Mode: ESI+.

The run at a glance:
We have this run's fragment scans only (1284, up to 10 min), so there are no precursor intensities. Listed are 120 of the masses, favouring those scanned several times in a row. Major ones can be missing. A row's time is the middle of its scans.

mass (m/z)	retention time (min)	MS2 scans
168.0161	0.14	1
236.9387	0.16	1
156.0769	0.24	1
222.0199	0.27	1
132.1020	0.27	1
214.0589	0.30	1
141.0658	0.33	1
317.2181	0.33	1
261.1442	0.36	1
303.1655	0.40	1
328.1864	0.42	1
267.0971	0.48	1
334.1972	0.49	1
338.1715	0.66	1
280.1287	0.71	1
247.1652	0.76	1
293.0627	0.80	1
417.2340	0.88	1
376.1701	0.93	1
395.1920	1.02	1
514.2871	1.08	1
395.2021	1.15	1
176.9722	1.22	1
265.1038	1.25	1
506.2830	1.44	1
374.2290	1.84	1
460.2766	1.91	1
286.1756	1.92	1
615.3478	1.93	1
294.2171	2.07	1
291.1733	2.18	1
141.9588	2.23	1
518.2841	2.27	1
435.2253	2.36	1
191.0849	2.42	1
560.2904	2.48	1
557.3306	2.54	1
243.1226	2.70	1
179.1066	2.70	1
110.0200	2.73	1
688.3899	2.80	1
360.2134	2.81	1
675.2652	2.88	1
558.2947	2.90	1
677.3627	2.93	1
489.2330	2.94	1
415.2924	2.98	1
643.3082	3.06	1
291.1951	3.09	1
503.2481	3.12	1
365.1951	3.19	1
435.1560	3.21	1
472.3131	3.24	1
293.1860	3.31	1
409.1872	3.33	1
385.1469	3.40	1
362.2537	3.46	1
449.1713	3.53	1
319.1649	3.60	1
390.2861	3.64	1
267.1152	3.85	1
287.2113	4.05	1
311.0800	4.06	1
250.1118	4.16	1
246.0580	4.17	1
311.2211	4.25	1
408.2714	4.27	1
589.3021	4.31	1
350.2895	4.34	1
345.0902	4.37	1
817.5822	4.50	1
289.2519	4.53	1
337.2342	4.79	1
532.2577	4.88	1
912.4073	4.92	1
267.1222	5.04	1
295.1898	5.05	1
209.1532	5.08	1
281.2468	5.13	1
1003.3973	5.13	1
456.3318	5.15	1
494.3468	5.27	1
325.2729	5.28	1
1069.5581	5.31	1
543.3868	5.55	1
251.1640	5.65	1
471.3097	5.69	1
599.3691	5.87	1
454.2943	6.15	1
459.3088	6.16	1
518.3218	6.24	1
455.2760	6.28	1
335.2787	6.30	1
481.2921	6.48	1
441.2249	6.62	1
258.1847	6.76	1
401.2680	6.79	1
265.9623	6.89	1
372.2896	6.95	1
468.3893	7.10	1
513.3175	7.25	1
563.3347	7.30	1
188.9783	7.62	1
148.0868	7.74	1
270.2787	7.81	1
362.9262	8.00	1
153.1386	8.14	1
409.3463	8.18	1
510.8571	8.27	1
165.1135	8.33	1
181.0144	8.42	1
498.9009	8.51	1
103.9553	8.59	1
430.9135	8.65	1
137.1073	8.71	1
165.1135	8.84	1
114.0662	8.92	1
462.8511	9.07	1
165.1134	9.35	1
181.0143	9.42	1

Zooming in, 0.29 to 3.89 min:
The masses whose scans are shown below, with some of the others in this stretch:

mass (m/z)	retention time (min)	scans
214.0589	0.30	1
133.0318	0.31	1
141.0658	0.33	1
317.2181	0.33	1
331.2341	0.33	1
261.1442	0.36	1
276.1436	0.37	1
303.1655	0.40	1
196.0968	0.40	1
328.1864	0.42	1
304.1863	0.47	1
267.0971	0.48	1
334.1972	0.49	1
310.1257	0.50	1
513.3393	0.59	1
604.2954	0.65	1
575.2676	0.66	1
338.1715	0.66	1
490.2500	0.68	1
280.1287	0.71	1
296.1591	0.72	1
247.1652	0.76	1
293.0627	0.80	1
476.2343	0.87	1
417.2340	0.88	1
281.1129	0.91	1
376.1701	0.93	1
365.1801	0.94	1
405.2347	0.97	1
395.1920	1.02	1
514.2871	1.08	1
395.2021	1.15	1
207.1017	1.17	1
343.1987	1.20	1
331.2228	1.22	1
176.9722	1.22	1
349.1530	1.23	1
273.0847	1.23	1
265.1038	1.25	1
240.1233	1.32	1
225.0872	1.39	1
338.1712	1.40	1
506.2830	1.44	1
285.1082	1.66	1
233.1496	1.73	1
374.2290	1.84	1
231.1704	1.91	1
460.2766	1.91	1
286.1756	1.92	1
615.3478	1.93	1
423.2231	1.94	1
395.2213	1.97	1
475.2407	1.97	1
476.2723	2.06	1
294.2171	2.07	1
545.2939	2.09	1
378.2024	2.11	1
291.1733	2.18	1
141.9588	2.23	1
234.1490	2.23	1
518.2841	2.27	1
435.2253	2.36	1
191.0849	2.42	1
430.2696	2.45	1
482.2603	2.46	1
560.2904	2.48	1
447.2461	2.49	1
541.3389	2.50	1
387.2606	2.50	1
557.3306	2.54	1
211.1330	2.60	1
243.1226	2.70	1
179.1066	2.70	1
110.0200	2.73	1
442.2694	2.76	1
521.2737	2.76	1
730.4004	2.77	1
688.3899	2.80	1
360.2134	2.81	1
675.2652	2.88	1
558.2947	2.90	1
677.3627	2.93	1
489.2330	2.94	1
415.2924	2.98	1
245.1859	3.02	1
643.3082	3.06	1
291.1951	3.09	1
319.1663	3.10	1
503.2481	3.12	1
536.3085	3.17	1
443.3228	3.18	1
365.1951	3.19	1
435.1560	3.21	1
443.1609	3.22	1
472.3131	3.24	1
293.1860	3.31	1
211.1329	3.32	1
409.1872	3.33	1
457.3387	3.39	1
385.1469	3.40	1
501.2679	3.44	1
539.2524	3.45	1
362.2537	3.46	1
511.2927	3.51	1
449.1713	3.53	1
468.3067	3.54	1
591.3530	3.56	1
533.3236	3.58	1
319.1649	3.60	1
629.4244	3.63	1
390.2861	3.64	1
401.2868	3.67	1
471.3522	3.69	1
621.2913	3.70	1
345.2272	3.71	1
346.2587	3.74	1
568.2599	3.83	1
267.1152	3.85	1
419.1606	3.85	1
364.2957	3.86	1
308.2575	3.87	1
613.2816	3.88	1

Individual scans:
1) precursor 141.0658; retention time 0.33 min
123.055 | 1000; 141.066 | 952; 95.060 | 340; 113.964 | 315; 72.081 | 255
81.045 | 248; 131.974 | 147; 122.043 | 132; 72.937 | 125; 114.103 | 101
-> C6H9N2O2+; most likely C6H8N2O2 as [M+H]+. No structure assigned.
Peaks: 141.066: C6H9N2O2+ precursor | 123.055: C6H7N2O+ | 95.060: C5H7N2+ | 81.045: C4H5N2+

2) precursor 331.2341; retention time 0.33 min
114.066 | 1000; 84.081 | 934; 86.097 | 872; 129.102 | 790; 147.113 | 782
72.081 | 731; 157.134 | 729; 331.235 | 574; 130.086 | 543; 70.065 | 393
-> [M+H]+ of C15H30N4O4; a weak lead is alanylisoleucyllysine, CCC(C)C(NC(=O)C(C)N)C(=O)NC(CCCCN)C(=O)O or something close to it. Likely class: Polypeptides.
Peaks: 331.235: C15H31N4O4+ precursor | 157.134: C8H17N2O+ | 147.113: C6H15N2O2+ | 130.086: C6H12NO2+ | 129.102: C6H13N2O+ | 114.066: C4H8N3O+ | 86.097: C5H12N+ | 84.081: C5H10N+ | 72.081: C4H10N+ | 70.065: C4H8N+
Candidates for C15H30N4O4 [M+H]+, with the chance of each: alanylisoleucyllysine, CCC(C)C(NC(=O)C(C)N)C(=O)NC(CCCCN)C(=O)O, p=8% | alanylleucyllysine, CC(C)CC(NC(=O)C(C)N)C(=O)NC(CCCCN)C(=O)O, p=6% | something else, p=86%

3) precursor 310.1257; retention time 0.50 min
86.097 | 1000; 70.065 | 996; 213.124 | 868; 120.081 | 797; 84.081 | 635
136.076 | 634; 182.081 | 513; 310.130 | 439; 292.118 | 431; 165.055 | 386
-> Ion formula probably C15H20NO6+.
Peaks: 310.130: C15H20NO6+ precursor | 292.118: C15H18NO5+ | 182.081: C9H12NO3+ | 165.055: C9H9O3+ | 136.076: C8H10NO+ | 120.081: C8H10N+ | 86.097: C5H12N+ | 84.081: C5H10N+ | 70.065: C4H8N+

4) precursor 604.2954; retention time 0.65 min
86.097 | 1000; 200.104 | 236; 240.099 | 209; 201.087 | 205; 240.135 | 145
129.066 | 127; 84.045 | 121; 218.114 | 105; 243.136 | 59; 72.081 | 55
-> Ion formula probably C24H42N7O11+. This ion alone may not settle the call.
Peaks: 243.136: C12H15N6+ | 240.135: C11H18N3O3+ | 129.066: C5H9N2O2+ | 86.097: C5H12N+ | 84.045: C4H6NO+ | 72.081: C4H10N+

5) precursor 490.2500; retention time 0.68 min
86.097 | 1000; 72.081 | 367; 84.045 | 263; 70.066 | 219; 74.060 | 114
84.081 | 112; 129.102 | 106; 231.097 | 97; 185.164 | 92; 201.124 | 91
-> Ion formula probably C20H36N5O9+.
Peaks: 231.097: C9H15N2O5+ | 201.124: C9H17N2O3+ | 185.164: C10H21N2O+ | 129.102: C6H13N2O+ | 86.097: C5H12N+ | 84.081: C5H10N+ | 84.045: C4H6NO+ | 74.060: C3H8NO+ | 72.081: C4H10N+ | 70.066: C4H8N+

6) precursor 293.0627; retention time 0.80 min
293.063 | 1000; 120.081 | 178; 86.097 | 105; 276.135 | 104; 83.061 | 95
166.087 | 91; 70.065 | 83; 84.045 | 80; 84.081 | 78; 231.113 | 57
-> Fragments with one fitting formula: 86.097 C5H12N+, 84.081 C5H10N+, 84.045 C4H6NO+, 83.061 C4H7N2+, 70.065 C4H8N+. Possible markers: 86.097 (leucine or isoleucine immonium), 84.081 (lysine or pipecolate immonium), 84.045 (glutamate or glutamine fragment).

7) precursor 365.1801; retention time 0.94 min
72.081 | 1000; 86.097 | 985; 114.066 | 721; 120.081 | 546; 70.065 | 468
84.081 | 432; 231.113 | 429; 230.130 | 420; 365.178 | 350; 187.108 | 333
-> Fragments with one fitting formula: 120.081 C8H10N+, 86.097 C5H12N+, 84.081 C5H10N+, 72.081 C4H10N+, 70.065 C4H8N+. Possible markers: 120.081 (phenylalanine immonium), 86.097 (leucine or isoleucine immonium), 84.081 (lysine or pipecolate immonium).

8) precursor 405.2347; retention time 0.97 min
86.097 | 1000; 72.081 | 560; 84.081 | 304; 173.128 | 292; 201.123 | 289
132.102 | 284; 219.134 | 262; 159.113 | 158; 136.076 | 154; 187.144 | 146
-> Ion formula probably C17H33N4O7+.
Peaks: 219.134: C9H19N2O4+ | 201.123: C9H17N2O3+ | 187.144: C9H19N2O2+ | 173.128: C8H17N2O2+ | 159.113: C7H15N2O2+ | 136.076: C8H10NO+ | 132.102: C6H14NO2+ | 86.097: C5H12N+ | 84.081: C5H10N+ | 72.081: C4H10N+
Candidates for C17H32N4O7 [M+H]+, with the chance of each: CCC(C)C(NC(=O)C(CO)NC(=O)C(CO)NC(=O)C(N)C(C)C)C(=O)O (in silico), p=5% | CCC(C)C(NC(=O)C(CO)NC(=O)C(NC(=O)C(N)CO)C(C)C)C(=O)O (in silico), p=4% | CC(C)CC(NC(=O)C(NC(=O)C(N)CO)C(C)C)C(=O)NC(CO)C(=O)O, p=3% | something else, p=88%

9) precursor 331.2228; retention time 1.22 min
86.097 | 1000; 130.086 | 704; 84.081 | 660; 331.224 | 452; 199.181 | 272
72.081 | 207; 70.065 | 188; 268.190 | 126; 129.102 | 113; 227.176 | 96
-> Ion formula probably C16H31N2O5+. This scan alone may not settle the call.
Peaks: 331.224: C16H31N2O5+ precursor | 268.190: C15H26NO3+ | 227.176: C12H23N2O2+ | 199.181: C11H23N2O+ | 130.086: C6H12NO2+ | 129.102: C6H13N2O+ | 86.097: C5H12N+ | 84.081: C5H10N+ | 72.081: C4H10N+ | 70.065: C4H8N+

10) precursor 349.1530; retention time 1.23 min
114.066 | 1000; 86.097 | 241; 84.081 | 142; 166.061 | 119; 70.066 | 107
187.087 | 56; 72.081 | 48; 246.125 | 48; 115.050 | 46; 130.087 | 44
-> Fragments with one fitting formula: 86.097 C5H12N+, 84.081 C5H10N+, 70.066 C4H8N+. Possible markers: 86.097 (leucine or isoleucine immonium).

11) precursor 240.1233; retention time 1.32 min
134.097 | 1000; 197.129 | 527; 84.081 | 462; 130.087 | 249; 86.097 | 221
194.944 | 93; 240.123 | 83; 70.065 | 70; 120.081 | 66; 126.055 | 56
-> Ion formula probably C12H18NO4+. This scan alone may not settle the call.
Peaks: 240.123: C12H18NO4+ precursor | 134.097: C9H12N+ | 130.087: C6H12NO2+ | 126.055: C6H8NO2+ | 120.081: C8H10N+ | 86.097: C5H12N+ | 84.081: C5H10N+ | 70.065: C4H8N+

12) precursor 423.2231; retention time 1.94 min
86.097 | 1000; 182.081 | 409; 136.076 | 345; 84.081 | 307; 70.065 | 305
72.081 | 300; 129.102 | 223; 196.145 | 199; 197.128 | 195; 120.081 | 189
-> [M+H]+ of C20H30N4O6; a weak lead is Gln-Leu-Tyr, CC(C)CC(NC(=O)C(N)CCC(N)=O)C(=O)NC(Cc1ccc(O)cc1)C(=O)O or something close to it.
Peaks: 197.128: C10H17N2O2+ | 196.145: C10H18N3O+ | 182.081: C9H12NO3+ | 136.076: C8H10NO+ | 129.102: C6H13N2O+ | 120.081: C8H10N+ | 86.097: C5H12N+ | 84.081: C5H10N+ | 72.081: C4H10N+ | 70.065: C4H8N+

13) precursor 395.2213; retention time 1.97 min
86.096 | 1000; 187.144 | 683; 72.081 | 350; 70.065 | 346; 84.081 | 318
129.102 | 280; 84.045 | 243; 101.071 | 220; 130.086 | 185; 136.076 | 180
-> Fragments with one fitting formula: 101.071 C4H9N2O+, 86.096 C5H12N+, 84.081 C5H10N+, 84.045 C4H6NO+, 72.081 C4H10N+, 70.065 C4H8N+. Possible markers: 86.096 (leucine or isoleucine immonium), 84.081 (lysine or pipecolate immonium), 84.045 (glutamate or glutamine fragment). Formula candidates: C17H35N2O6S+ 0.13.

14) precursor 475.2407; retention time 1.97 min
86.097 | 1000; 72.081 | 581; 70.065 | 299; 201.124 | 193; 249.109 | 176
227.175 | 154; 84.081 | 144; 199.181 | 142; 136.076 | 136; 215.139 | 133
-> C20H35N4O9+; most likely C20H34N4O9 as [M+H]+. No structure assigned.
Peaks: 249.109: C9H17N2O6+ | 227.175: C12H23N2O2+ | 215.139: C10H19N2O3+ | 201.124: C9H17N2O3+ | 199.181: C11H23N2O+ | 136.076: C8H10NO+ | 86.097: C5H12N+ | 84.081: C5H10N+ | 72.081: C4H10N+ | 70.065: C4H8N+

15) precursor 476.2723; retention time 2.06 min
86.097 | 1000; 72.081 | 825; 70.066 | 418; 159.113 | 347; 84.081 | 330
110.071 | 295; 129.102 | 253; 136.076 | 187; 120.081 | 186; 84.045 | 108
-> Fragments with one fitting formula: 120.081 C8H10N+, 86.097 C5H12N+, 84.081 C5H10N+, 84.045 C4H6NO+, 72.081 C4H10N+, 70.066 C4H8N+. Possible markers: 120.081 (phenylalanine immonium), 86.097 (leucine or isoleucine immonium), 84.081 (lysine or pipecolate immonium).

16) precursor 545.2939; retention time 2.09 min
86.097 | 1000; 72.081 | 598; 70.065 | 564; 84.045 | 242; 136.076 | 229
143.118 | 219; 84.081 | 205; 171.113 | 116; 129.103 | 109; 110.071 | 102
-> Ion formula probably C23H41N6O9+. This scan alone may not settle the call.
Peaks: 171.113: C8H15N2O2+ | 143.118: C7H15N2O+ | 136.076: C8H10NO+ | 129.103: C6H13N2O+ | 110.071: C5H8N3+ | 86.097: C5H12N+ | 84.081: C5H10N+ | 84.045: C4H6NO+ | 72.081: C4H10N+ | 70.065: C4H8N+

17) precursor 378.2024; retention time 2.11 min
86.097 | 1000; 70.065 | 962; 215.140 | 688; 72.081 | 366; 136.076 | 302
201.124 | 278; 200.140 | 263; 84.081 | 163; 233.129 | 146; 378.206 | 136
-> [M+H]+ of C19H27N3O5; a weak lead is Tyr-Pro-Val, CC(C)C(NC(=O)C1CCCN1C(=O)C(N)Cc1ccc(O)cc1)C(=O)O or something close to it.
Peaks: 378.206: C19H28N3O5+ precursor | 233.129: C13H17N2O2+ | 215.140: C10H19N2O3+ | 201.124: C9H17N2O3+ | 200.140: C9H18N3O2+ | 136.076: C8H10NO+ | 86.097: C5H12N+ | 84.081: C5H10N+ | 72.081: C4H10N+ | 70.065: C4H8N+

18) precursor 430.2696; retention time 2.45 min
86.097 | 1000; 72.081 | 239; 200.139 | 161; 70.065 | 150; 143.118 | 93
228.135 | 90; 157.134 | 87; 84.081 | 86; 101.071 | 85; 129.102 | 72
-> Fragments with one fitting formula: 157.134 C8H17N2O+, 101.071 C4H9N2O+, 86.097 C5H12N+, 84.081 C5H10N+, 72.081 C4H10N+, 70.065 C4H8N+. Possible markers: 86.097 (leucine or isoleucine immonium), 70.065 (proline immonium). Formula candidates: C24H36N3O4+ 0.26.

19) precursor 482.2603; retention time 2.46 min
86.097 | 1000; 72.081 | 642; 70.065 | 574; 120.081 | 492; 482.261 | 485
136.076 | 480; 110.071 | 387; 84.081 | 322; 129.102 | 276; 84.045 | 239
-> Ion formula probably C20H37N5NaO7+. This ion alone may not settle the call.
Peaks: 482.261: C20H37N5NaO7+ precursor | 136.076: C8H10NO+ | 129.102: C6H13N2O+ | 120.081: C8H10N+ | 110.071: C5H8N3+ | 86.097: C5H12N+ | 84.081: C5H10N+ | 84.045: C4H6NO+ | 72.081: C4H10N+ | 70.065: C4H8N+

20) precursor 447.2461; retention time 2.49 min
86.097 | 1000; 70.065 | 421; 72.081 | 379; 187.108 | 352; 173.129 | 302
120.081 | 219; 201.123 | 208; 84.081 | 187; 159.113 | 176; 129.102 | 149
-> C19H35N4O8+; most likely C19H34N4O8 as [M+H]+. No structure assigned.
Peaks: 201.123: C9H17N2O3+ | 187.108: C8H15N2O3+ | 173.129: C8H17N2O2+ | 159.113: C7H15N2O2+ | 129.102: C6H13N2O+ | 120.081: C8H10N+ | 86.097: C5H12N+ | 84.081: C5H10N+ | 72.081: C4H10N+ | 70.065: C4H8N+

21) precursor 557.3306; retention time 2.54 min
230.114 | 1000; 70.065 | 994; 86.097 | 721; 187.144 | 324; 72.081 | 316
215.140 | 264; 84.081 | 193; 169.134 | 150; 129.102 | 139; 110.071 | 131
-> C25H45N6O8+; most likely C25H44N6O8 as [M+H]+. No structure assigned.
Peaks: 230.114: C9H16N3O4+ | 215.140: C10H19N2O3+ | 187.144: C9H19N2O2+ | 169.134: C9H17N2O+ | 129.102: C6H13N2O+ | 110.071: C5H8N3+ | 86.097: C5H12N+ | 84.081: C5H10N+ | 72.081: C4H10N+ | 70.065: C4H8N+

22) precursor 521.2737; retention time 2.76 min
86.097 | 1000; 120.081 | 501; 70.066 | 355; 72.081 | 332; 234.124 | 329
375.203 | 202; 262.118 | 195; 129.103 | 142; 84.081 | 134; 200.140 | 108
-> Ion formula probably C24H37N6O7+.
Peaks: 375.203: C19H27N4O4+ | 262.118: C13H16N3O3+ | 234.124: C12H16N3O2+ | 200.140: C9H18N3O2+ | 129.103: C6H13N2O+ | 120.081: C8H10N+ | 86.097: C5H12N+ | 84.081: C5H10N+ | 72.081: C4H10N+ | 70.066: C4H8N+

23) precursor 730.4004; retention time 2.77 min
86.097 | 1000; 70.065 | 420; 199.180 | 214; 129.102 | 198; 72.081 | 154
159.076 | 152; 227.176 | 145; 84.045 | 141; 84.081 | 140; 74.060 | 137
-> Fragments with one fitting formula: 159.076 C6H11N2O3+, 86.097 C5H12N+, 84.081 C5H10N+, 84.045 C4H6NO+, 74.060 C3H8NO+, 72.081 C4H10N+, 70.065 C4H8N+. Possible markers: 86.097 (leucine or isoleucine immonium), 70.065 (proline immonium).

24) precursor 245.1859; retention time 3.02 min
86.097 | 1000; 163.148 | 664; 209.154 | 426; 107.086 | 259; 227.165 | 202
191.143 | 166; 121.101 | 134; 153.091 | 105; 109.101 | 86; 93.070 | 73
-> [M+H]+ of C12H24N2O3; a weak lead is Leucylleucine, CC(C)CC(N)C(=O)NC(CC(C)C)C(=O)O or something close to it.
Peaks: 153.091: C9H13O2+ | 121.101: C9H13+ | 109.101: C8H13+ | 107.086: C8H11+ | 93.070: C7H9+ | 86.097: C5H12N+
Candidates for C12H24N2O3 [M+H]+, with the chance of each: Leucylleucine, CC(C)CC(N)C(=O)NC(CC(C)C)C(=O)O, p=7% | H-Leu-Ile-OH, CCC(C)C(NC(=O)C(N)CC(C)C)C(=O)O, p=5% | Isoleucylisoleucine, CCC(C)C(N)C(=O)NC(C(=O)O)C(C)CC, p=4% | something else, p=84%

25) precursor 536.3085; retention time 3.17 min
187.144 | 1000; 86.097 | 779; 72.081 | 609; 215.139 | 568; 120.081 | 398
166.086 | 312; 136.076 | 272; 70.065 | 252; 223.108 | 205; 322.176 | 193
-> C26H42N5O7+; most likely C26H41N5O7 as [M+H]+. No structure assigned.
Peaks: 322.176: C16H24N3O4+ | 223.108: C11H15N2O3+ | 215.139: C10H19N2O3+ | 187.144: C9H19N2O2+ | 166.086: C9H12NO2+ | 136.076: C8H10NO+ | 120.081: C8H10N+ | 86.097: C5H12N+ | 72.081: C4H10N+ | 70.065: C4H8N+

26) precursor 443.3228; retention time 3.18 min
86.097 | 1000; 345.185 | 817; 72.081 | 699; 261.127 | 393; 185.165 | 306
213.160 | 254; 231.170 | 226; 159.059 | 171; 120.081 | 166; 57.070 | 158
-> C22H43N4O5+; most likely C22H42N4O5 as [M+H]+. No structure assigned.
Peaks: 231.170: C11H23N2O3+ | 213.160: C11H21N2O2+ | 185.165: C10H21N2O+ | 120.081: C8H10N+ | 86.097: C5H12N+ | 72.081: C4H10N+ | 57.070: C4H9+

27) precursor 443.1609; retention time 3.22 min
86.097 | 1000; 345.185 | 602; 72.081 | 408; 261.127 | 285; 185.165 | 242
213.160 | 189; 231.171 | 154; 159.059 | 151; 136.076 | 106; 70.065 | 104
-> C16H32N2O8PS+; most likely C16H31N2O8PS as [M+H]+. No structure assigned.
Peaks: 345.185: C16H29N2O4S+ | 231.171: C11H23N2O3+ | 213.160: C11H21N2O2+ | 185.165: C10H21N2O+ | 159.059: C6H11N2OS+ | 136.076: C8H10NO+ | 86.097: C5H12N+ | 72.081: C4H10N+ | 70.065: C4H8N+

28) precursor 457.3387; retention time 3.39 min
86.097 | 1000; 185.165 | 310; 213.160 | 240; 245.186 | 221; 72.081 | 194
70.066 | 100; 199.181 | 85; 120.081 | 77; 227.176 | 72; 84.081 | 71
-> Composition C23H45N4O5+; not identified further.
Peaks: 245.186: C12H25N2O3+ | 227.176: C12H23N2O2+ | 213.160: C11H21N2O2+ | 199.181: C11H23N2O+ | 185.165: C10H21N2O+ | 120.081: C8H10N+ | 86.097: C5H12N+ | 84.081: C5H10N+ | 72.081: C4H10N+ | 70.066: C4H8N+

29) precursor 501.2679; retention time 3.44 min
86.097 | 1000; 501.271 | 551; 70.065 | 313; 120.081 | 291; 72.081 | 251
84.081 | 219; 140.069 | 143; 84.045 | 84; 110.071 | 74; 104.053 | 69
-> C24H38N4NaO6+; most likely C24H38N4O6 as [M+Na]+. No structure assigned. This ion alone may not settle the call.
Peaks: 501.271: C24H38N4NaO6+ precursor | 140.069: C5H11NNaO2+ | 120.081: C8H10N+ | 110.071: C5H8N3+ | 86.097: C5H12N+ | 84.081: C5H10N+ | 84.045: C4H6NO+ | 72.081: C4H10N+ | 70.065: C4H8N+

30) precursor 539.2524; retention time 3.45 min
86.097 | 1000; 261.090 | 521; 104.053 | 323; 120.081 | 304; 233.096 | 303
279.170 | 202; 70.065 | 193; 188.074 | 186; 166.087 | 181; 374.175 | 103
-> C25H39N4O7S+; most likely C25H38N4O7S as [M+H]+. No structure assigned. Likely class: Polypeptides.
Peaks: 279.170: C15H23N2O3+ | 188.074: C8H14NO2S+ | 166.087: C9H12NO2+ | 120.081: C8H10N+ | 104.053: C4H10NS+ | 86.097: C5H12N+ | 70.065: C4H8N+
Candidates for C25H38N4O7S [M+H]+, with the chance of each: CCC(C)C(NC(=O)C(CCC(=O)O)NC(=O)C(N)CCSC)C(=O)NC(Cc1ccccc1)C(=O)O (in silico), p=8% | CSCCC(N)C(=O)NC(CCC(=O)O)C(=O)NC(CC(C)C)C(=O)NC(Cc1ccccc1)C(=O)O (in silico), p=3% | something else, p=89%

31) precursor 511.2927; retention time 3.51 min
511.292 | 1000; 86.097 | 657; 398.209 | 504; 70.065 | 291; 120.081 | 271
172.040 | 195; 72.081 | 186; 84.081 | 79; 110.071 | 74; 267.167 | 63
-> Fragments with one fitting formula: 120.081 C8H10N+, 86.097 C5H12N+, 84.081 C5H10N+, 72.081 C4H10N+, 70.065 C4H8N+. Possible markers: 120.081 (phenylalanine immonium), 86.097 (leucine or isoleucine immonium), 70.065 (proline immonium).

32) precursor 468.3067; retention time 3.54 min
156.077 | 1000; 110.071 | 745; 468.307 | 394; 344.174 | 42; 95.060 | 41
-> C24H42N3O6+; most likely C24H41N3O6 as [M+H]+. No structure assigned. Likely class: Carboxylic acids and derivatives.
Peaks: 468.307: C24H42N3O6+ precursor | 156.077: C6H10N3O2+ | 110.071: C5H8N3+ | 95.060: C5H7N2+

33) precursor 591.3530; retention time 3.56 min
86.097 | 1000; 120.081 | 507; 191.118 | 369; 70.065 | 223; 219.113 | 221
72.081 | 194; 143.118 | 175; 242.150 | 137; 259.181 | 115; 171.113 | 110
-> [M+H]+ of C29H46N6O7; a weak lead is CCC(C)C(NC(=O)C(C)NC(=O)C(Cc1ccccc1)NC(=O)CNC(=O)C(C)N)C(=O)NC(CC(C)C)C(=O)O or something close to it.
Peaks: 259.181: C16H23N2O+ | 242.150: C11H20N3O3+ | 219.113: C12H15N2O2+ | 191.118: C11H15N2O+ | 171.113: C8H15N2O2+ | 143.118: C7H15N2O+ | 120.081: C8H10N+ | 86.097: C5H12N+ | 72.081: C4H10N+ | 70.065: C4H8N+

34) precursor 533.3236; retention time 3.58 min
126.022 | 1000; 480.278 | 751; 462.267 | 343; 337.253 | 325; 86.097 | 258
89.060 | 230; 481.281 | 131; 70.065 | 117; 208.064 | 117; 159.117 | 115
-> [M+NH4]+ of C26H45NO7S; a weak lead is taurohyocholic acid, CC(CCC(=O)NCCS(=O)(=O)O)C1CCC2C3C(O)C(O)C4CC(O)CCC4(C)C3CCC12C or something close to it.
Peaks: 480.278: C26H42NO5S+ | 462.267: C26H40NO4S+ | 208.064: C7H14NO4S+ | 159.117: C12H15+ | 126.022: C2H8NO3S+ | 86.097: C5H12N+ | 70.065: C4H8N+
Candidates for C26H45NO7S [M+NH4]+, with the chance of each: taurohyocholic acid, CC(CCC(=O)NCCS(=O)(=O)O)C1CCC2C3C(O)C(O)C4CC(O)CCC4(C)C3CCC12C, p=19% | CC(CCC(=O)NCCS(=O)(=O)O)C1CCC2C3(O)CCC4CC(O)CCC4(C)C3CC(O)C12C, p=9% | something else, p=72%

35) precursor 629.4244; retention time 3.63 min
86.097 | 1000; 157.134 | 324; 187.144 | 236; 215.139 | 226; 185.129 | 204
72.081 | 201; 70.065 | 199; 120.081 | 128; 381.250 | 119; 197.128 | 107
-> C30H57N6O8+; most likely C30H56N6O8 as [M+H]+. No structure assigned.
Peaks: 215.139: C10H19N2O3+ | 197.128: C10H17N2O2+ | 187.144: C9H19N2O2+ | 185.129: C9H17N2O2+ | 157.134: C8H17N2O+ | 120.081: C8H10N+ | 86.097: C5H12N+ | 72.081: C4H10N+ | 70.065: C4H8N+

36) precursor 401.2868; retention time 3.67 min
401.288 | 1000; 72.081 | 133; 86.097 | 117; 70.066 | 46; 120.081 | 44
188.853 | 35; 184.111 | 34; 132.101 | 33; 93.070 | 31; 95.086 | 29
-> Ion formula probably C18H37N6O4+. The call may need more than this one scan.
Peaks: 401.288: C18H37N6O4+ precursor | 120.081: C8H10N+ | 95.086: C7H11+ | 93.070: C7H9+ | 86.097: C5H12N+ | 72.081: C4H10N+ | 70.066: C4H8N+

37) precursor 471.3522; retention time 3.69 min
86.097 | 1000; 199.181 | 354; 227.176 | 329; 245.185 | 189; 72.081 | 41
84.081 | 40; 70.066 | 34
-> Composition C24H47N4O5+; not identified further.
Peaks: 245.185: C12H25N2O3+ | 227.176: C12H23N2O2+ | 199.181: C11H23N2O+ | 86.097: C5H12N+ | 84.081: C5H10N+ | 72.081: C4H10N+

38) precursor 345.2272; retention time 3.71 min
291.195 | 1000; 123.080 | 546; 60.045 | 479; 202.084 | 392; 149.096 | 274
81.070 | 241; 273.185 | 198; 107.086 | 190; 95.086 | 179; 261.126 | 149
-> C18H33O6+; most likely C18H32O6 as [M+H]+. No structure assigned.
Peaks: 291.195: C18H27O3+ | 273.185: C18H25O2+ | 149.096: C10H13O+ | 123.080: C8H11O+ | 107.086: C8H11+ | 95.086: C7H11+ | 81.070: C6H9+
Candidates for C18H32O6 [M+H]+, with the chance of each: delta14-10-PhytoF, CCC(O)C=CC1OC(C(O)CCCCCCCC(=O)O)CC1O, p=6% | FA 18:2+4O, CCC(O)C1CC(O)C(C=CC(O)CCCCCCCC(=O)O)O1, p=5% | delta14-9-PhytoF, CCC(O)C=CC(O)C1CC(O)C(CCCCCCCC(=O)O)O1, p=4% | something else, p=85%

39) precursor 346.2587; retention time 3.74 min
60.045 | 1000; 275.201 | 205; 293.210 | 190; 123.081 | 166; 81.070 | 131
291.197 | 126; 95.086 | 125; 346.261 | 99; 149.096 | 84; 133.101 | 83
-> Ion formula probably C18H36NO5+.
Peaks: 346.261: C18H36NO5+ precursor | 293.210: C18H29O3+ | 275.201: C18H27O2+ | 149.096: C10H13O+ | 133.101: C10H13+ | 123.081: C8H11O+ | 95.086: C7H11+ | 81.070: C6H9+ | 60.045: C2H6NO+

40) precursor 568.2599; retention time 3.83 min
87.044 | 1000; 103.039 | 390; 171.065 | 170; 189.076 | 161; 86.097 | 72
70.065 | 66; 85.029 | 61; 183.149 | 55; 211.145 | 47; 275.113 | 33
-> C24H42NO14+; most likely C24H38O14 as [M+NH4]+. No structure assigned.
Peaks: 189.076: C8H13O5+ | 171.065: C8H11O4+ | 103.039: C4H7O3+ | 87.044: C4H7O2+ | 85.029: C4H5O2+

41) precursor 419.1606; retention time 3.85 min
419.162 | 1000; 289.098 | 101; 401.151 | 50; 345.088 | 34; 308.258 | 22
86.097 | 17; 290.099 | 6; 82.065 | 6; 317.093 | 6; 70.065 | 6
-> C19H28N2NaO5S+; most likely C19H28N2O5S as [M+Na]+. No structure assigned.
Peaks: 419.162: C19H28N2NaO5S+ precursor | 401.151: C19H26N2NaO4S+ | 345.088: C15H18N2NaO4S+ | 317.093: C14H18N2NaO3S+ | 289.098: C13H18N2NaO2S+ | 86.097: C5H12N+ | 82.065: C5H8N+ | 70.065: C4H8N+
Candidates for C19H28N2O5S [M+Na]+, with the chance of each: CC(C)(CO)C(O)C(=O)NCCC(=O)NCCSC(=O)Cc1ccccc1 (in silico), p=21% | something else, p=79%

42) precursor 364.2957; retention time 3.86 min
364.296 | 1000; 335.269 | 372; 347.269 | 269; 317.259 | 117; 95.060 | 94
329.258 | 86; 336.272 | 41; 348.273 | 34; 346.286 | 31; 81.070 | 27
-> Composition C21H38N3O2+; not identified further.
Peaks: 364.296: C21H38N3O2+ precursor | 347.269: C21H35N2O2+ | 346.286: C21H36N3O+ | 335.269: C20H35N2O2+ | 329.258: C21H33N2O+ | 317.259: C20H33N2O+ | 95.060: C5H7N2+ | 81.070: C6H9+

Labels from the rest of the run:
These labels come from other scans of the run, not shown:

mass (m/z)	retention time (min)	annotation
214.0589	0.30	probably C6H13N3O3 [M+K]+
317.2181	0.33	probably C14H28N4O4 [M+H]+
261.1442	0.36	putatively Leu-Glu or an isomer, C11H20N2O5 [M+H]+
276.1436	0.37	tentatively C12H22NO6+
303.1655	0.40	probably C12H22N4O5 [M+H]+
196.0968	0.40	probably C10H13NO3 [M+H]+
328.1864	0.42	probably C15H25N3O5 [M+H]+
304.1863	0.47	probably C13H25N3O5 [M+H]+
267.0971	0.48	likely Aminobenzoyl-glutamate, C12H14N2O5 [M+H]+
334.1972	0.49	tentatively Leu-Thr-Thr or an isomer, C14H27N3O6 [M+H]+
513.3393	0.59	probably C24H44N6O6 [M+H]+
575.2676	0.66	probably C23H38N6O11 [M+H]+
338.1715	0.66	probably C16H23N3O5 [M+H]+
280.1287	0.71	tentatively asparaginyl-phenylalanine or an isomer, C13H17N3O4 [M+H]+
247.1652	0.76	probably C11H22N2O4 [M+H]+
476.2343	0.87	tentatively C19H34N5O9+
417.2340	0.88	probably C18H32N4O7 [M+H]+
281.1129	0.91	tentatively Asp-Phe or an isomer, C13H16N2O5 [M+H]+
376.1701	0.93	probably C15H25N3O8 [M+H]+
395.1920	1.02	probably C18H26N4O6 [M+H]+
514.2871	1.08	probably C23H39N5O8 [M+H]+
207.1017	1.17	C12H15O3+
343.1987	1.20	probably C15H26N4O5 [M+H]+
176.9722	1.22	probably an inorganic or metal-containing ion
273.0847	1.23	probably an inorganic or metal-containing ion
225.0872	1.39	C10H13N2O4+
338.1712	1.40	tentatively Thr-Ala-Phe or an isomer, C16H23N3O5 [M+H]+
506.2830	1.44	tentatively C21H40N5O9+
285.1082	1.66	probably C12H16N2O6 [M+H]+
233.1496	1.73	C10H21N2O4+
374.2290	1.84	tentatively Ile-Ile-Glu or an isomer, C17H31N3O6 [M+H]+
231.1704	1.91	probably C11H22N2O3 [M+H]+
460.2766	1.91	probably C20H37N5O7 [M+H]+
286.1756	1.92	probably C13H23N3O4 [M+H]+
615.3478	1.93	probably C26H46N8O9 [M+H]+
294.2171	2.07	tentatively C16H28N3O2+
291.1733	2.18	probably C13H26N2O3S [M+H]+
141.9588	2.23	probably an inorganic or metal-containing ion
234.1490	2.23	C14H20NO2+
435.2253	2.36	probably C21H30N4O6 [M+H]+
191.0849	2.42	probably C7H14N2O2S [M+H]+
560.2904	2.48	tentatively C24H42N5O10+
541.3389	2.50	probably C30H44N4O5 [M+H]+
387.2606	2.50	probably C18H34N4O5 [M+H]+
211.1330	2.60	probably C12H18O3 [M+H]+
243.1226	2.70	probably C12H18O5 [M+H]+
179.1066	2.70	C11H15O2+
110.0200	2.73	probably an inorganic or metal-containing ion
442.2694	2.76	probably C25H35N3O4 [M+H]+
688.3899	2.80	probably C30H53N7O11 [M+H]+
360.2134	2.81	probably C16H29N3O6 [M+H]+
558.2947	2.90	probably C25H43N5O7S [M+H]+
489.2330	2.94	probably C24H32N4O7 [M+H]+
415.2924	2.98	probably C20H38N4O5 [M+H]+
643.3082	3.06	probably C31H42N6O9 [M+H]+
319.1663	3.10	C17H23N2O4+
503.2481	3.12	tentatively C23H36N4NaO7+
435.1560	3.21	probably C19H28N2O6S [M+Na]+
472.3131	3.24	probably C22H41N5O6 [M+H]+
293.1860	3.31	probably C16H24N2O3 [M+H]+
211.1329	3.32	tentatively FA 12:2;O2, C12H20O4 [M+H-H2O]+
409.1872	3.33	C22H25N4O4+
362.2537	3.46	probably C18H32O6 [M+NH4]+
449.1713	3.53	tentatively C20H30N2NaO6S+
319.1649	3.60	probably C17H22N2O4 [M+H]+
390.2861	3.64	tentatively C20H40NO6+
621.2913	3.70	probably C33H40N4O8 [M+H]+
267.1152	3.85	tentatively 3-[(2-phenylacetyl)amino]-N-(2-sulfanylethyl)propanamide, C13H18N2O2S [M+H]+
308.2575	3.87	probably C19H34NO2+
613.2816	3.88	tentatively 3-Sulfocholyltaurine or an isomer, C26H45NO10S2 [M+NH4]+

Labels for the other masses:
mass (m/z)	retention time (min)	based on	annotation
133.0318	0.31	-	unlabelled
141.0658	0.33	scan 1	probably C6H8N2O2 [M+H]+
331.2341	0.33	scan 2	tentatively alanylisoleucyllysine or an isomer, C15H30N4O4 [M+H]+
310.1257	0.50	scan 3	tentatively C15H20NO6+
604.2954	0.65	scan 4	tentatively C24H42N7O11+
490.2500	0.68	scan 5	tentatively C20H36N5O9+
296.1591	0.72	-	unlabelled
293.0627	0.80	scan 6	unlabelled
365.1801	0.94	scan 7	unlabelled
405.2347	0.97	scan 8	tentatively C17H33N4O7+
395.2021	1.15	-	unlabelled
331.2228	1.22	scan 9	tentatively C16H31N2O5+
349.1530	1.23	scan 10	unlabelled
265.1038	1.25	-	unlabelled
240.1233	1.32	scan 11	tentatively C12H18NO4+
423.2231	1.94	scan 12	tentatively Gln-Leu-Tyr or an isomer, C20H30N4O6 [M+H]+
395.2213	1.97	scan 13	unlabelled
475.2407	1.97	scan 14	probably C20H34N4O9 [M+H]+
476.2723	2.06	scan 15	unlabelled
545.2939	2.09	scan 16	tentatively C23H41N6O9+
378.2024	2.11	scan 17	tentatively Tyr-Pro-Val or an isomer, C19H27N3O5 [M+H]+
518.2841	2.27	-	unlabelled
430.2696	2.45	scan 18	unlabelled
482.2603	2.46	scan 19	tentatively C20H37N5NaO7+
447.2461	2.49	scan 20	probably C19H34N4O8 [M+H]+
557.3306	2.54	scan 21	probably C25H44N6O8 [M+H]+
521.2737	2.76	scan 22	tentatively C24H37N6O7+
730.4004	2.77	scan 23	unlabelled
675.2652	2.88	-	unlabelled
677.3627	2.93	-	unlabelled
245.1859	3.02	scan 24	tentatively Leucylleucine or an isomer, C12H24N2O3 [M+H]+
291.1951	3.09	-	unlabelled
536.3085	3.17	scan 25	probably C26H41N5O7 [M+H]+
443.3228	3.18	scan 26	probably C22H42N4O5 [M+H]+
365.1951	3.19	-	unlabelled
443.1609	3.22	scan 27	probably C16H31N2O8PS [M+H]+
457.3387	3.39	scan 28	C23H45N4O5+
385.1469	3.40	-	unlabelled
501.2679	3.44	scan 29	probably C24H38N4O6 [M+Na]+
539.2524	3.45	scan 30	probably C25H38N4O7S [M+H]+
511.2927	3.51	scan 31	unlabelled
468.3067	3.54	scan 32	probably C24H41N3O6 [M+H]+
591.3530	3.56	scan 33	tentatively CCC(C)C(NC(=O)C(C)NC(=O)C(Cc1ccccc1)NC(=O)CNC(=O)C(C)N)C(=O)NC(CC(C)C)C(=O)O or an isomer, C29H46N6O7 [M+H]+
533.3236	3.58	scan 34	tentatively taurohyocholic acid or an isomer, C26H45NO7S [M+NH4]+
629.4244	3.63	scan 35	probably C30H56N6O8 [M+H]+
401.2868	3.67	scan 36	tentatively C18H37N6O4+
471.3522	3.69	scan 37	C24H47N4O5+
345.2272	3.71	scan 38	probably C18H32O6 [M+H]+
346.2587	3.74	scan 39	tentatively C18H36NO5+
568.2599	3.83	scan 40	probably C24H38O14 [M+NH4]+
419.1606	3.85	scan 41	probably C19H28N2O5S [M+Na]+
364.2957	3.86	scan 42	C21H38N3O2+